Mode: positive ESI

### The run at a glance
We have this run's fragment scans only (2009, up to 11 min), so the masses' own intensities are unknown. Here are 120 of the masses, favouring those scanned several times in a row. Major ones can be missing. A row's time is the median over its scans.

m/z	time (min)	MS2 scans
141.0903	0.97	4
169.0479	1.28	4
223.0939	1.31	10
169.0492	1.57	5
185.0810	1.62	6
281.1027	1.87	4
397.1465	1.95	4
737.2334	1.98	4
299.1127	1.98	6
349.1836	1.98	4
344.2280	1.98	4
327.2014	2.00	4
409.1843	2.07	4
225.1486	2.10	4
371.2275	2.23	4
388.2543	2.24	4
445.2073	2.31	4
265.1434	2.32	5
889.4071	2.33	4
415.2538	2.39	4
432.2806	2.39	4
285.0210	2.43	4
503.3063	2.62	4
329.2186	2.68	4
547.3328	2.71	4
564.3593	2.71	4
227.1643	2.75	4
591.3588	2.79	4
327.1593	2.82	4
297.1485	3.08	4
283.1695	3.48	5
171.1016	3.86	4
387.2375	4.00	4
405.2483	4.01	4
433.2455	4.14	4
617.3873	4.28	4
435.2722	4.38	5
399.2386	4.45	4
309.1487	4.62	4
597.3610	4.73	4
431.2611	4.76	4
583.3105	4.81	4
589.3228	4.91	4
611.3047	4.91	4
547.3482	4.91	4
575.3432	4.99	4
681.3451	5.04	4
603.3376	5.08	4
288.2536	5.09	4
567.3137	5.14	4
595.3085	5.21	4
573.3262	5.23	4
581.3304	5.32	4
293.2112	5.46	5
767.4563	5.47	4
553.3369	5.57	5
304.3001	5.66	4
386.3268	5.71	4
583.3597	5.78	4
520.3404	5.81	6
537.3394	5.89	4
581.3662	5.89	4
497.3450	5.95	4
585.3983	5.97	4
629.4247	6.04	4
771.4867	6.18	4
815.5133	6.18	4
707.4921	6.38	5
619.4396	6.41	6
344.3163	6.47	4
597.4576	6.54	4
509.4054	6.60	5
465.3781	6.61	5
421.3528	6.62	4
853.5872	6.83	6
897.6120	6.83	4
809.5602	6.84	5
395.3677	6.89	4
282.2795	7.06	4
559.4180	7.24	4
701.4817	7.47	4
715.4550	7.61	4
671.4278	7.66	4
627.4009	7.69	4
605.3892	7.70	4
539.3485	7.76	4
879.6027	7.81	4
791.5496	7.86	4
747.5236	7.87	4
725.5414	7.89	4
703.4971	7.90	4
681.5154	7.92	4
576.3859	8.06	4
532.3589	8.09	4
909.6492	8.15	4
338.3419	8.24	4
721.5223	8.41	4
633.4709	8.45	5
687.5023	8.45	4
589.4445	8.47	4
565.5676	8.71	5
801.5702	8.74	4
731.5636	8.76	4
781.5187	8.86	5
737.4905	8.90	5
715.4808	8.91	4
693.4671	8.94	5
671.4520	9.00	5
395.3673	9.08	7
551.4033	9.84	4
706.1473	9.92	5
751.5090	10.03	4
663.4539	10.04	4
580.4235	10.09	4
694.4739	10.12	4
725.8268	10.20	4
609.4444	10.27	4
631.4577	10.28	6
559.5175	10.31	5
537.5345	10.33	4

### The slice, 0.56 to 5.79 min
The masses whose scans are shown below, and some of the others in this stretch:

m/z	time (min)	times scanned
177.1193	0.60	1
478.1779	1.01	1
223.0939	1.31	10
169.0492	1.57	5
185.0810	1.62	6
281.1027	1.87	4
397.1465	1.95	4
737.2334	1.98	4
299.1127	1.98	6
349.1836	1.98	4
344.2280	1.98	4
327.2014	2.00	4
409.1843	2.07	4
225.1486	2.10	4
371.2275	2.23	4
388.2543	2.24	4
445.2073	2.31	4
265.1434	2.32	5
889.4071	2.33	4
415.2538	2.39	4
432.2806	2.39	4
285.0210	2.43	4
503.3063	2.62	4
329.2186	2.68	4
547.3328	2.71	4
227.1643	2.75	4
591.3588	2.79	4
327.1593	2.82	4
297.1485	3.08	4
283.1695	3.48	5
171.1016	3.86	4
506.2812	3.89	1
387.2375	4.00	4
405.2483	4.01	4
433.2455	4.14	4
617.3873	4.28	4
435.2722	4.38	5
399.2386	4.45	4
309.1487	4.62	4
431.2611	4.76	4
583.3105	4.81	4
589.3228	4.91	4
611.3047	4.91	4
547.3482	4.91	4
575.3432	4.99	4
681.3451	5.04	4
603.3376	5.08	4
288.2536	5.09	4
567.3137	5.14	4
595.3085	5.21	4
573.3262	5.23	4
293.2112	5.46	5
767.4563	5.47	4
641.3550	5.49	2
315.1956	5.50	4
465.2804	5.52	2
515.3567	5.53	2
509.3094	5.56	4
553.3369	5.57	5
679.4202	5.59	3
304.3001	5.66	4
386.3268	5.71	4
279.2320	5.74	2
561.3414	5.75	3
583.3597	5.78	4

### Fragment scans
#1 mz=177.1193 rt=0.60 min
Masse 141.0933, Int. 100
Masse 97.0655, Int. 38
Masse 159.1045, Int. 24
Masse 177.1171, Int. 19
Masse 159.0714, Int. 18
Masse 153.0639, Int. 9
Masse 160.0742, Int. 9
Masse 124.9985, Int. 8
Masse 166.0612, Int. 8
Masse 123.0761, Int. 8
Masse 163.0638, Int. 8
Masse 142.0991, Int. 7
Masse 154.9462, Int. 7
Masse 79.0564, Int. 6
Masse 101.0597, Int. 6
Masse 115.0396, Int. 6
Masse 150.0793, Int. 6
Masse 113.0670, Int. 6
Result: No confident formula. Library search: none.

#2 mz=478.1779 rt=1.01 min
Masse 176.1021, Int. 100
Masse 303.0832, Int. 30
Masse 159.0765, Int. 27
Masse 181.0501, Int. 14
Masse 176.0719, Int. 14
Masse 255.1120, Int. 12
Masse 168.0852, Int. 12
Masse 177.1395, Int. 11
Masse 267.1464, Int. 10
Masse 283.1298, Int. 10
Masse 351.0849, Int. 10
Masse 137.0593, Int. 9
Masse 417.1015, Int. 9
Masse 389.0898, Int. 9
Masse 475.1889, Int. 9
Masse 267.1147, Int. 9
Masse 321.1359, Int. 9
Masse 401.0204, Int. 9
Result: Low-mass fragments fit 159.0765 C6H11N2O3+. No confident formula. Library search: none.

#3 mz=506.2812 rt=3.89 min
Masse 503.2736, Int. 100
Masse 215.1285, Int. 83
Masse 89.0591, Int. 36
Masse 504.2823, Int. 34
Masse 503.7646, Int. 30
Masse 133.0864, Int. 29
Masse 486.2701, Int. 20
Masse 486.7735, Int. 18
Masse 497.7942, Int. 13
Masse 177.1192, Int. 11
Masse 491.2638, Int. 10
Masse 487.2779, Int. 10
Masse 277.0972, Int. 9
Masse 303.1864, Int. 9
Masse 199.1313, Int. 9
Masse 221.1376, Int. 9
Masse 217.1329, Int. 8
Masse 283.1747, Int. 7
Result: Low-mass fragments fit 133.0864 C6H13O3+. Possible markers: 133.0864 (polyethylene glycol unit). No confident formula. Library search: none.

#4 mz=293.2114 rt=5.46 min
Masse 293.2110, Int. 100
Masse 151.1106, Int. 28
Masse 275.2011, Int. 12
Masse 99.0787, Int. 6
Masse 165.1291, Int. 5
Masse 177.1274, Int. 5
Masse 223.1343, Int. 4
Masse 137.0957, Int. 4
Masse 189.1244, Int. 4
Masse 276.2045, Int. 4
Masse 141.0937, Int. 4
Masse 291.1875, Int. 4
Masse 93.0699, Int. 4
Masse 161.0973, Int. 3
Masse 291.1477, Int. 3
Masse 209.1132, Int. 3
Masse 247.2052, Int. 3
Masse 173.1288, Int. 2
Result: Composition C18H29O3+; not identified further.

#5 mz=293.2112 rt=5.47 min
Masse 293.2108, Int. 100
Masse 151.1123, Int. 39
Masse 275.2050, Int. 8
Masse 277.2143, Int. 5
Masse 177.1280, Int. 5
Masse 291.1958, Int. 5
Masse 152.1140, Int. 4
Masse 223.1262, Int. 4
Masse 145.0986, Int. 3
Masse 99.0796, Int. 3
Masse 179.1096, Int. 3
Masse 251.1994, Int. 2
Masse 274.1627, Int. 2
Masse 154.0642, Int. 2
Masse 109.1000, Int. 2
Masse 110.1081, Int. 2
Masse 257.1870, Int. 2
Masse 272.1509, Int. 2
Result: Likely formula C18H28O3 ([M+H]+, ion C18H29O3+). Estimated probability 0.76.
Peaks:
- 293.2108: C18H29O3+ precursor
- 177.1280: C12H17O+
- 151.1123: C10H15O+
- 99.0796: C6H11O+
Chance of each structure for C18H28O3 [M+H]+:
- 19% Mueggelone, CCC=CCC1OC1C=CC1CCCCCCCC(=O)O1
- 15% 12,13(S)-EOTrE, CCC=CCC1OC1=CC=CCCCCCCCC(=O)O
- 66% something else

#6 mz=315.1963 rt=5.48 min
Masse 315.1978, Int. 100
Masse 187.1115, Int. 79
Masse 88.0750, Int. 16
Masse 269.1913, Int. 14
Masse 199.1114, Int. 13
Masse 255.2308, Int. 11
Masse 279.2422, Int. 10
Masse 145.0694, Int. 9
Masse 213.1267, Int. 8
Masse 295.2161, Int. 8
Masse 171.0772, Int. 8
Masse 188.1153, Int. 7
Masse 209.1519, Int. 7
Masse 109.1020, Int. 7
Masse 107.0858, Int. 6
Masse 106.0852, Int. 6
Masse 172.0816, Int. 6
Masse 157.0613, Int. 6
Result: Neutral losses: CH2O2 to 269.1913. Low-mass fragments fit 107.0858 C8H11+. No confident formula. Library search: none.

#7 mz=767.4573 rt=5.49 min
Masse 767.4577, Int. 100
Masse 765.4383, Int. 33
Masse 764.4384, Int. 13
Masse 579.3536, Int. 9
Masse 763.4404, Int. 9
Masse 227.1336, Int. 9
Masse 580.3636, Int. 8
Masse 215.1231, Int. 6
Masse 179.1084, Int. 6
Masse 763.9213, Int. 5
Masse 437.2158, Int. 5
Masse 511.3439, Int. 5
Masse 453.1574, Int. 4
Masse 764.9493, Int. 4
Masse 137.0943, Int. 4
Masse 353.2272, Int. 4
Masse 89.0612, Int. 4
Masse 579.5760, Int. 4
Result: No confident formula. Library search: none.

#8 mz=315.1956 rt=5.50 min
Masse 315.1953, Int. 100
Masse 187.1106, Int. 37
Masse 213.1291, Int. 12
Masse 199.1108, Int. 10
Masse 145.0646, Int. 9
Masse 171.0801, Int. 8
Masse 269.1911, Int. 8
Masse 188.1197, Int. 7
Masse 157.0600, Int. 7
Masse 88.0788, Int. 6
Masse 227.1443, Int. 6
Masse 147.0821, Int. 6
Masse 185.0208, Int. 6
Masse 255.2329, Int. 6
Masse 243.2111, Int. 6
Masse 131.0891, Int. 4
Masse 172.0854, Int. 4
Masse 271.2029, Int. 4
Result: Composition C20H27O3+; not identified further.

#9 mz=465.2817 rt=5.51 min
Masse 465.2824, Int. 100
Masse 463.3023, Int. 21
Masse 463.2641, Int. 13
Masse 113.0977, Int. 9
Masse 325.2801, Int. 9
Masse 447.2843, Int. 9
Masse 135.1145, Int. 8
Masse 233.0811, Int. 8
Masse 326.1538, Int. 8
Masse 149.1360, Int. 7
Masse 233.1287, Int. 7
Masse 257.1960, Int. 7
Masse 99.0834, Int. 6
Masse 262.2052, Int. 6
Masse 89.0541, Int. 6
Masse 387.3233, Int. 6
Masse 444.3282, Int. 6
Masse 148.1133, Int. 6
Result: No confident formula. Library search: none.

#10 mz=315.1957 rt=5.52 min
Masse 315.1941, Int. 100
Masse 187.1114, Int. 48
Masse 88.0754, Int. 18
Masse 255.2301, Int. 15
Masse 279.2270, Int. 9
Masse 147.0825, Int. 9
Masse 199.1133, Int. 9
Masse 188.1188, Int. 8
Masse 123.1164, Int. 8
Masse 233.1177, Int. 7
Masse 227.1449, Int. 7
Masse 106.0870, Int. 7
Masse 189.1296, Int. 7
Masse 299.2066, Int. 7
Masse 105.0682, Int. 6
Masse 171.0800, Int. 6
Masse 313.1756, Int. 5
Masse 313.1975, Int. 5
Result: Likely formula C20H26O3 ([M+H]+, ion C20H27O3+).

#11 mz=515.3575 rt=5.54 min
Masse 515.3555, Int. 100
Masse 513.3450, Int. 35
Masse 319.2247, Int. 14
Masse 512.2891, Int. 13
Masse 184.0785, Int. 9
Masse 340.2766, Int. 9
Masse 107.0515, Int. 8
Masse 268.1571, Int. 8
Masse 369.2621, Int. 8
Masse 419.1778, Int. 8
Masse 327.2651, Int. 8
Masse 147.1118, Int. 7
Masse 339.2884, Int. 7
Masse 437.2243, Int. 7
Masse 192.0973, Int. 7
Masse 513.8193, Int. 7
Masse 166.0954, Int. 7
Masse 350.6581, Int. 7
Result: Tentative composition C28H51O8+. This scan alone may not settle the call.

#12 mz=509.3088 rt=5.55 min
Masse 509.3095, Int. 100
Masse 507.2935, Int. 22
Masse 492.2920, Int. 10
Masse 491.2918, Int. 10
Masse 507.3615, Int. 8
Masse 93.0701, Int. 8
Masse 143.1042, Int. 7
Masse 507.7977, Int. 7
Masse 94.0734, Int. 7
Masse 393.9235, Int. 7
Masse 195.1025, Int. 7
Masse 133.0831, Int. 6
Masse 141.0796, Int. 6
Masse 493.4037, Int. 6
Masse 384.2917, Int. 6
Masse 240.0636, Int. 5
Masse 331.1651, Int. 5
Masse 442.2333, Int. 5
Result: Tentative composition C26H46NaO8+.

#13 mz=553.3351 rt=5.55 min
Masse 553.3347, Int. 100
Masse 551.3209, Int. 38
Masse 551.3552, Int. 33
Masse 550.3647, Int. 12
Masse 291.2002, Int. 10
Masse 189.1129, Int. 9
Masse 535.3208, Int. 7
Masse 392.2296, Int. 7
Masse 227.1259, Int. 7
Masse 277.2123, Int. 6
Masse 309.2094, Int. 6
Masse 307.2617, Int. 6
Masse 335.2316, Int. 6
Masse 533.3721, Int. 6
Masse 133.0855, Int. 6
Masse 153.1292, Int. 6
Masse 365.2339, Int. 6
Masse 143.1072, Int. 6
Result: Low-mass fragments fit 143.1072 C8H15O2+, 133.0855 C6H13O3+. Possible markers: 133.0855 (polyethylene glycol unit). No confident formula. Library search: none.

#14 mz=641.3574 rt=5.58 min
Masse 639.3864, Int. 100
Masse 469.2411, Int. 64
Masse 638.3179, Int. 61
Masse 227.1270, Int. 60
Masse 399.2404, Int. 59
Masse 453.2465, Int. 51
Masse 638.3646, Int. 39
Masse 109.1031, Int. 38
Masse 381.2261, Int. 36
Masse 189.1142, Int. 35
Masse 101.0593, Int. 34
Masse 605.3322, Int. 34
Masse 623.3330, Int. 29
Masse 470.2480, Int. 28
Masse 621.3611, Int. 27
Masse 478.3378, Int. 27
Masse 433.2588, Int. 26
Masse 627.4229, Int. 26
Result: Low-mass fragments fit 101.0593 C5H9O2+. No confident formula. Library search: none.

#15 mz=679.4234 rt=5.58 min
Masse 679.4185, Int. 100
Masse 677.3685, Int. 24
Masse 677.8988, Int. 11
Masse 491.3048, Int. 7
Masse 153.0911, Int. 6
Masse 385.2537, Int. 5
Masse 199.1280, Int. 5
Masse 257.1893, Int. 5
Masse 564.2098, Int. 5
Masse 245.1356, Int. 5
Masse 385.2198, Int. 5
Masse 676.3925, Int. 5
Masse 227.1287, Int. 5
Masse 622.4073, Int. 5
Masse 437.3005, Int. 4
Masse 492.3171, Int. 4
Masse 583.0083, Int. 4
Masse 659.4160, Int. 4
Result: Neutral losses: HF to 659.4160. Low-mass fragments fit 153.0911 C9H13O2+. No confident formula. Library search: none.

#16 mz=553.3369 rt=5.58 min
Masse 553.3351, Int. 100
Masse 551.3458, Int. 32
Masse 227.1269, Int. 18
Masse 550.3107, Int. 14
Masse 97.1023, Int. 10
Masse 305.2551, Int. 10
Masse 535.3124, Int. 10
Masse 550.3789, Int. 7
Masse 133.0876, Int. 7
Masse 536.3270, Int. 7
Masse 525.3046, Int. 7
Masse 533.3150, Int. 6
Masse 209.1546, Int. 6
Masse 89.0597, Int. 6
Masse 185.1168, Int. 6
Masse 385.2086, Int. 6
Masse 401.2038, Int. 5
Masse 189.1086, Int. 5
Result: Tentative composition C30H49O9+. This ion alone may not settle the call.

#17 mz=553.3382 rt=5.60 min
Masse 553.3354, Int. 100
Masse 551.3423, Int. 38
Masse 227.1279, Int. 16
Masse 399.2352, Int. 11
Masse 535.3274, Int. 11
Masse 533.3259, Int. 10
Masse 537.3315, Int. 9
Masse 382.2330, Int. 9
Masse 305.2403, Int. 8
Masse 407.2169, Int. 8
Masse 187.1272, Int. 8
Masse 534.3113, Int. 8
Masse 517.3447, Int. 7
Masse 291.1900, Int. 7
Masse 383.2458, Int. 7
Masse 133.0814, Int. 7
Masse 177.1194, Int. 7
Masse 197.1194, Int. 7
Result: Neutral losses: H2O to 535.3274. No confident formula. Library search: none.

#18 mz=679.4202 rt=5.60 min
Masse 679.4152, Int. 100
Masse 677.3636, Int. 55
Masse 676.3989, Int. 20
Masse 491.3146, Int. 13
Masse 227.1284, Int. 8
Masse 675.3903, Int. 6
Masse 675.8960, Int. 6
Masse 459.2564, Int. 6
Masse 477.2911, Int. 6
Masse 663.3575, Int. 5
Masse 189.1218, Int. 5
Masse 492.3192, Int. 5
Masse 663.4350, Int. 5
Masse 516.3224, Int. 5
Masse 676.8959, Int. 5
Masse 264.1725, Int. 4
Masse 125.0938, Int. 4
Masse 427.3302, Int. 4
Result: Tentative composition C39H60NaO8+. This scan alone may not settle the call.

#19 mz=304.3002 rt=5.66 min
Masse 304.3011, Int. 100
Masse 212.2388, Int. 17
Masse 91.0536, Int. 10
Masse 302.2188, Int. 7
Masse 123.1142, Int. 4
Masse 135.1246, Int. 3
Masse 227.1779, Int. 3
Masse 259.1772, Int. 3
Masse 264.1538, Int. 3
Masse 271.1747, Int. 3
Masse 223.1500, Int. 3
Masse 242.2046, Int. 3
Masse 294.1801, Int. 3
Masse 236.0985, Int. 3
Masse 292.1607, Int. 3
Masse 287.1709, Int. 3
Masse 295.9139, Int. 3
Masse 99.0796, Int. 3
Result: Tentative composition C21H38N+.

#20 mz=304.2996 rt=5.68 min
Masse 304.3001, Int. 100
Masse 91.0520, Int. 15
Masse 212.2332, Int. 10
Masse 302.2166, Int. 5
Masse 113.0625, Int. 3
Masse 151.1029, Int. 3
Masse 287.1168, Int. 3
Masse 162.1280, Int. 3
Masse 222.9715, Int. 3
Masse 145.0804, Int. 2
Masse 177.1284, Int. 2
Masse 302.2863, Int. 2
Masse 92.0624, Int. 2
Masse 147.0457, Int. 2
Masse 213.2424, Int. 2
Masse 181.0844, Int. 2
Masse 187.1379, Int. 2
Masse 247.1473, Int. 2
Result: Tentative composition C21H38N+.

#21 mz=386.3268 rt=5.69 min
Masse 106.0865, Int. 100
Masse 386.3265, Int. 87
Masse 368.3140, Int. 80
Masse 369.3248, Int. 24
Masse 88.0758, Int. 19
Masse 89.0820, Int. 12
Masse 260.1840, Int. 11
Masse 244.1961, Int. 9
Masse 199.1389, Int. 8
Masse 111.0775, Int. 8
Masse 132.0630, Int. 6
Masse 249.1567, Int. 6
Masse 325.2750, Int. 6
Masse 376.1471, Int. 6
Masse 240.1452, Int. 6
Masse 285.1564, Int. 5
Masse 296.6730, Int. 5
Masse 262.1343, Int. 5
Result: Composition C22H44NO4+; not identified further. This scan alone may not settle the call. Estimated probability 0.96.
Peaks:
- 386.3265: C22H44NO4+ precursor
- 106.0865: C4H12NO2+
- 88.0758: C4H10NO+

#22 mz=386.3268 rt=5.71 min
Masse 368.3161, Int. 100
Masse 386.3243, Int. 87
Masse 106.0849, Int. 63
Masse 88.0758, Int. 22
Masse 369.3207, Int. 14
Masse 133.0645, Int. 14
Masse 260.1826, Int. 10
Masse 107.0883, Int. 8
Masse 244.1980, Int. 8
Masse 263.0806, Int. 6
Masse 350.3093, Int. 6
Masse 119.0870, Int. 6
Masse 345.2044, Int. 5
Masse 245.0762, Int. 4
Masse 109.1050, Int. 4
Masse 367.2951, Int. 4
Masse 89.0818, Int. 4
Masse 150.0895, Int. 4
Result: Composition C22H44NO4+; not identified further. This scan alone may not settle the call. Estimated probability 0.97.
Peaks:
- 386.3243: C22H44NO4+ precursor
- 368.3161: C22H42NO3+
- 133.0645: C9H9O+
- 88.0758: C4H10NO+

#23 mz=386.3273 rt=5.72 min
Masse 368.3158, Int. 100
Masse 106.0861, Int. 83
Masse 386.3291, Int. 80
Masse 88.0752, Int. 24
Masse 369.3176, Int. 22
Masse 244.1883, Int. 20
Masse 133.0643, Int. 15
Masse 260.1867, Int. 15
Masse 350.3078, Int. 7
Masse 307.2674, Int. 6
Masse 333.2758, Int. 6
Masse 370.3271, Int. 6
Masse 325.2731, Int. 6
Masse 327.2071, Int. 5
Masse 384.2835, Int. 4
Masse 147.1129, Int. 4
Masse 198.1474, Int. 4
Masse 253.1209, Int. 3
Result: Neutral losses: H2O to 368.3158. Ranked ion formulas (unconfirmed): C22H44NO4+ 0.96. The first would be C22H43NO4 as [M+H]+. Under C22H44NO4+: fragments: 368.3158 C22H42NO3+, 325.2731 C20H37O3+, 133.0643 C9H9O+, 106.0861 C4H12NO2+, 88.0752 C4H10NO+. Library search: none.

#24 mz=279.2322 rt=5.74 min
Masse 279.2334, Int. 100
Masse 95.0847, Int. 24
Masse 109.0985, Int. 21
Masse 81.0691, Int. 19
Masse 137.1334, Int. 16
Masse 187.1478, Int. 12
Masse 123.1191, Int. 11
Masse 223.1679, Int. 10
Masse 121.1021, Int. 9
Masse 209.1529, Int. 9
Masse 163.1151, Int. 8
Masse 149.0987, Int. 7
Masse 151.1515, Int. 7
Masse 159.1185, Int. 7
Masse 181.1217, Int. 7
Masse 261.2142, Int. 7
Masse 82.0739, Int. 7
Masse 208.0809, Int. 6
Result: Composition C18H31O2+; not identified further.

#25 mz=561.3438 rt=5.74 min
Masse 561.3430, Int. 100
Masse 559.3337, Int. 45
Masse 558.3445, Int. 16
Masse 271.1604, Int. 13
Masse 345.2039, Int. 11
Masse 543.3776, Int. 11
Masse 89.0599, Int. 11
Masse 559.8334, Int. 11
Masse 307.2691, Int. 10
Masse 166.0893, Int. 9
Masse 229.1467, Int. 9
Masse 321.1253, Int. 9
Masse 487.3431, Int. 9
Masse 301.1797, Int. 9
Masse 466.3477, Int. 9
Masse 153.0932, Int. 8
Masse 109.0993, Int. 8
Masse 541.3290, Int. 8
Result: Tentative composition C32H49O8+. This scan alone may not settle the call.

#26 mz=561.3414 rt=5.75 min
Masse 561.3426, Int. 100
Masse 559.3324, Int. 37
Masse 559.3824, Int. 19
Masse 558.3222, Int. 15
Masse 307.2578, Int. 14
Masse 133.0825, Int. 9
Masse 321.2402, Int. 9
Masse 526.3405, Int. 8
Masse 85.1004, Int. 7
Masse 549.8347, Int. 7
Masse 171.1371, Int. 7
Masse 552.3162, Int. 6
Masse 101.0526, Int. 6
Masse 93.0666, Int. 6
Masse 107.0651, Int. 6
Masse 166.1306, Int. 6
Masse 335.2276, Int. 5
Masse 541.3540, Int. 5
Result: Tentative composition C32H49O8+. This scan alone may not settle the call.

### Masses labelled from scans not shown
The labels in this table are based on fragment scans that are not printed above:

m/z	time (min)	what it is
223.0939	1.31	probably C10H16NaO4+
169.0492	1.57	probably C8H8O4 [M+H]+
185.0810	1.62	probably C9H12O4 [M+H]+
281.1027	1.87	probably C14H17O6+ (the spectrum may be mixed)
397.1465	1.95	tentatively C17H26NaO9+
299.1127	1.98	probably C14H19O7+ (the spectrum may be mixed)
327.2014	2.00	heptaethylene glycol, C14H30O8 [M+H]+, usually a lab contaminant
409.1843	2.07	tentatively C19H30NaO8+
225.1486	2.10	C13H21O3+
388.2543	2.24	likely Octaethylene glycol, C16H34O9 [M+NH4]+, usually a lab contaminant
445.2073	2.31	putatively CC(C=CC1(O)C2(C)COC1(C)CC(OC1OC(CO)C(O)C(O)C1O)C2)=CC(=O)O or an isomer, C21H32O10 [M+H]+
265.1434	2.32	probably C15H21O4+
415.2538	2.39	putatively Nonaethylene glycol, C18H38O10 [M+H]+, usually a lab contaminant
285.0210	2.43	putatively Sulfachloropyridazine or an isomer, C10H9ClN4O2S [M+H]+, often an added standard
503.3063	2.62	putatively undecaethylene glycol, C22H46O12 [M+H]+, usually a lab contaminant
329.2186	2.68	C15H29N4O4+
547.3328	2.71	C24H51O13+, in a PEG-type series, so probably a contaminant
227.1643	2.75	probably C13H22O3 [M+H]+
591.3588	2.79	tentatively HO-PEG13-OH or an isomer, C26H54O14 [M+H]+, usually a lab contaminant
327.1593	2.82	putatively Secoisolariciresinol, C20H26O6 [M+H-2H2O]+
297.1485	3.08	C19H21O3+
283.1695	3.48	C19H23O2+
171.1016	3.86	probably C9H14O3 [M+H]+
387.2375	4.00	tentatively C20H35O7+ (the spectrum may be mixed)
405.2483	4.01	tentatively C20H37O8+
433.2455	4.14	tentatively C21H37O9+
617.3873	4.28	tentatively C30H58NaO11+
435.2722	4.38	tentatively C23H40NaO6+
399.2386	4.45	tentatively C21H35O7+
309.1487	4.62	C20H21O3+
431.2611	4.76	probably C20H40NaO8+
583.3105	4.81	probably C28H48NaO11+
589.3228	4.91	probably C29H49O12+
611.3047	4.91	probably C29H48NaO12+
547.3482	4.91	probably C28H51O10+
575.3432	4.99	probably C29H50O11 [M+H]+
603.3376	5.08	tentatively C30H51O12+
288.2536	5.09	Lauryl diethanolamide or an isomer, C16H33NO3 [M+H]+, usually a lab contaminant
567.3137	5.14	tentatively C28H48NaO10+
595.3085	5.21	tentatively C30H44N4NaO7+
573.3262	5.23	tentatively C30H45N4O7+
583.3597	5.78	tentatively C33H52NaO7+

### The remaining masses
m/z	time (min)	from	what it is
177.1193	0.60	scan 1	unknown
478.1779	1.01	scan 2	unknown
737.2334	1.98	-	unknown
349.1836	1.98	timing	probably [M+Na]+ of the molecule that gives 327.2014 (heptaethylene glycol), usually a lab contaminant
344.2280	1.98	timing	probably [M+NH4]+ of the molecule that gives 327.2014 (heptaethylene glycol), usually a lab contaminant
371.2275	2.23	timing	probably [M+H]+ of the molecule that gives 388.2543 (likely Octaethylene glycol), usually a lab contaminant
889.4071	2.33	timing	probably [2M+H]+ of the molecule that gives 445.2073 (C21H32O10)
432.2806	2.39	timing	probably [M+NH4]+ of the molecule that gives 415.2538 (putatively Nonaethylene glycol), usually a lab contaminant
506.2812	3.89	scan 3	unknown
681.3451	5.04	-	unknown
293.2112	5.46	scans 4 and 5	probably C18H28O3 [M+H]+
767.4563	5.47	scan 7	unknown
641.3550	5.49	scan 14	unknown
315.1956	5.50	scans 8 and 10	probably C20H26O3 [M+H]+
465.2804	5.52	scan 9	unknown
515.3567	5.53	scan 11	tentatively C28H51O8+
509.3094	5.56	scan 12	tentatively C26H46NaO8+
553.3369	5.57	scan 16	tentatively C30H49O9+
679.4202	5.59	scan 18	tentatively C39H60NaO8+
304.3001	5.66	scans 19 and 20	tentatively C21H38N+
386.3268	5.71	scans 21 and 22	probably C22H44NO4+
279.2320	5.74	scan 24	probably C18H31O2+
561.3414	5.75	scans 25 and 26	tentatively C32H49O8+

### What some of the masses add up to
- At 2.00 min, 3 masses probably come from one molecule, heptaethylene glycol (C14H30O8), usually a lab contaminant: 327.2014 [M+H]+, 349.1836 [M+Na]+ and 344.2280 [M+NH4]+.
- At 2.24 min, 2 masses probably come from one molecule, likely Octaethylene glycol (C16H34O9), usually a lab contaminant: 388.2543 [M+NH4]+ and 371.2275 [M+H]+.
- At 2.31 min, 2 masses probably come from one molecule, putatively CC(C=CC1(O)C2(C)COC1(C)CC(OC1OC(CO)C(O)C(O)C1O)C2)=CC(=O)O or an isomer (C21H32O10): 445.2073 [M+H]+ and 889.4071 [2M+H]+.
- At 2.39 min, 2 masses probably come from one molecule, putatively Nonaethylene glycol (C18H38O10), usually a lab contaminant: 415.2538 [M+H]+ and 432.2806 [M+NH4]+.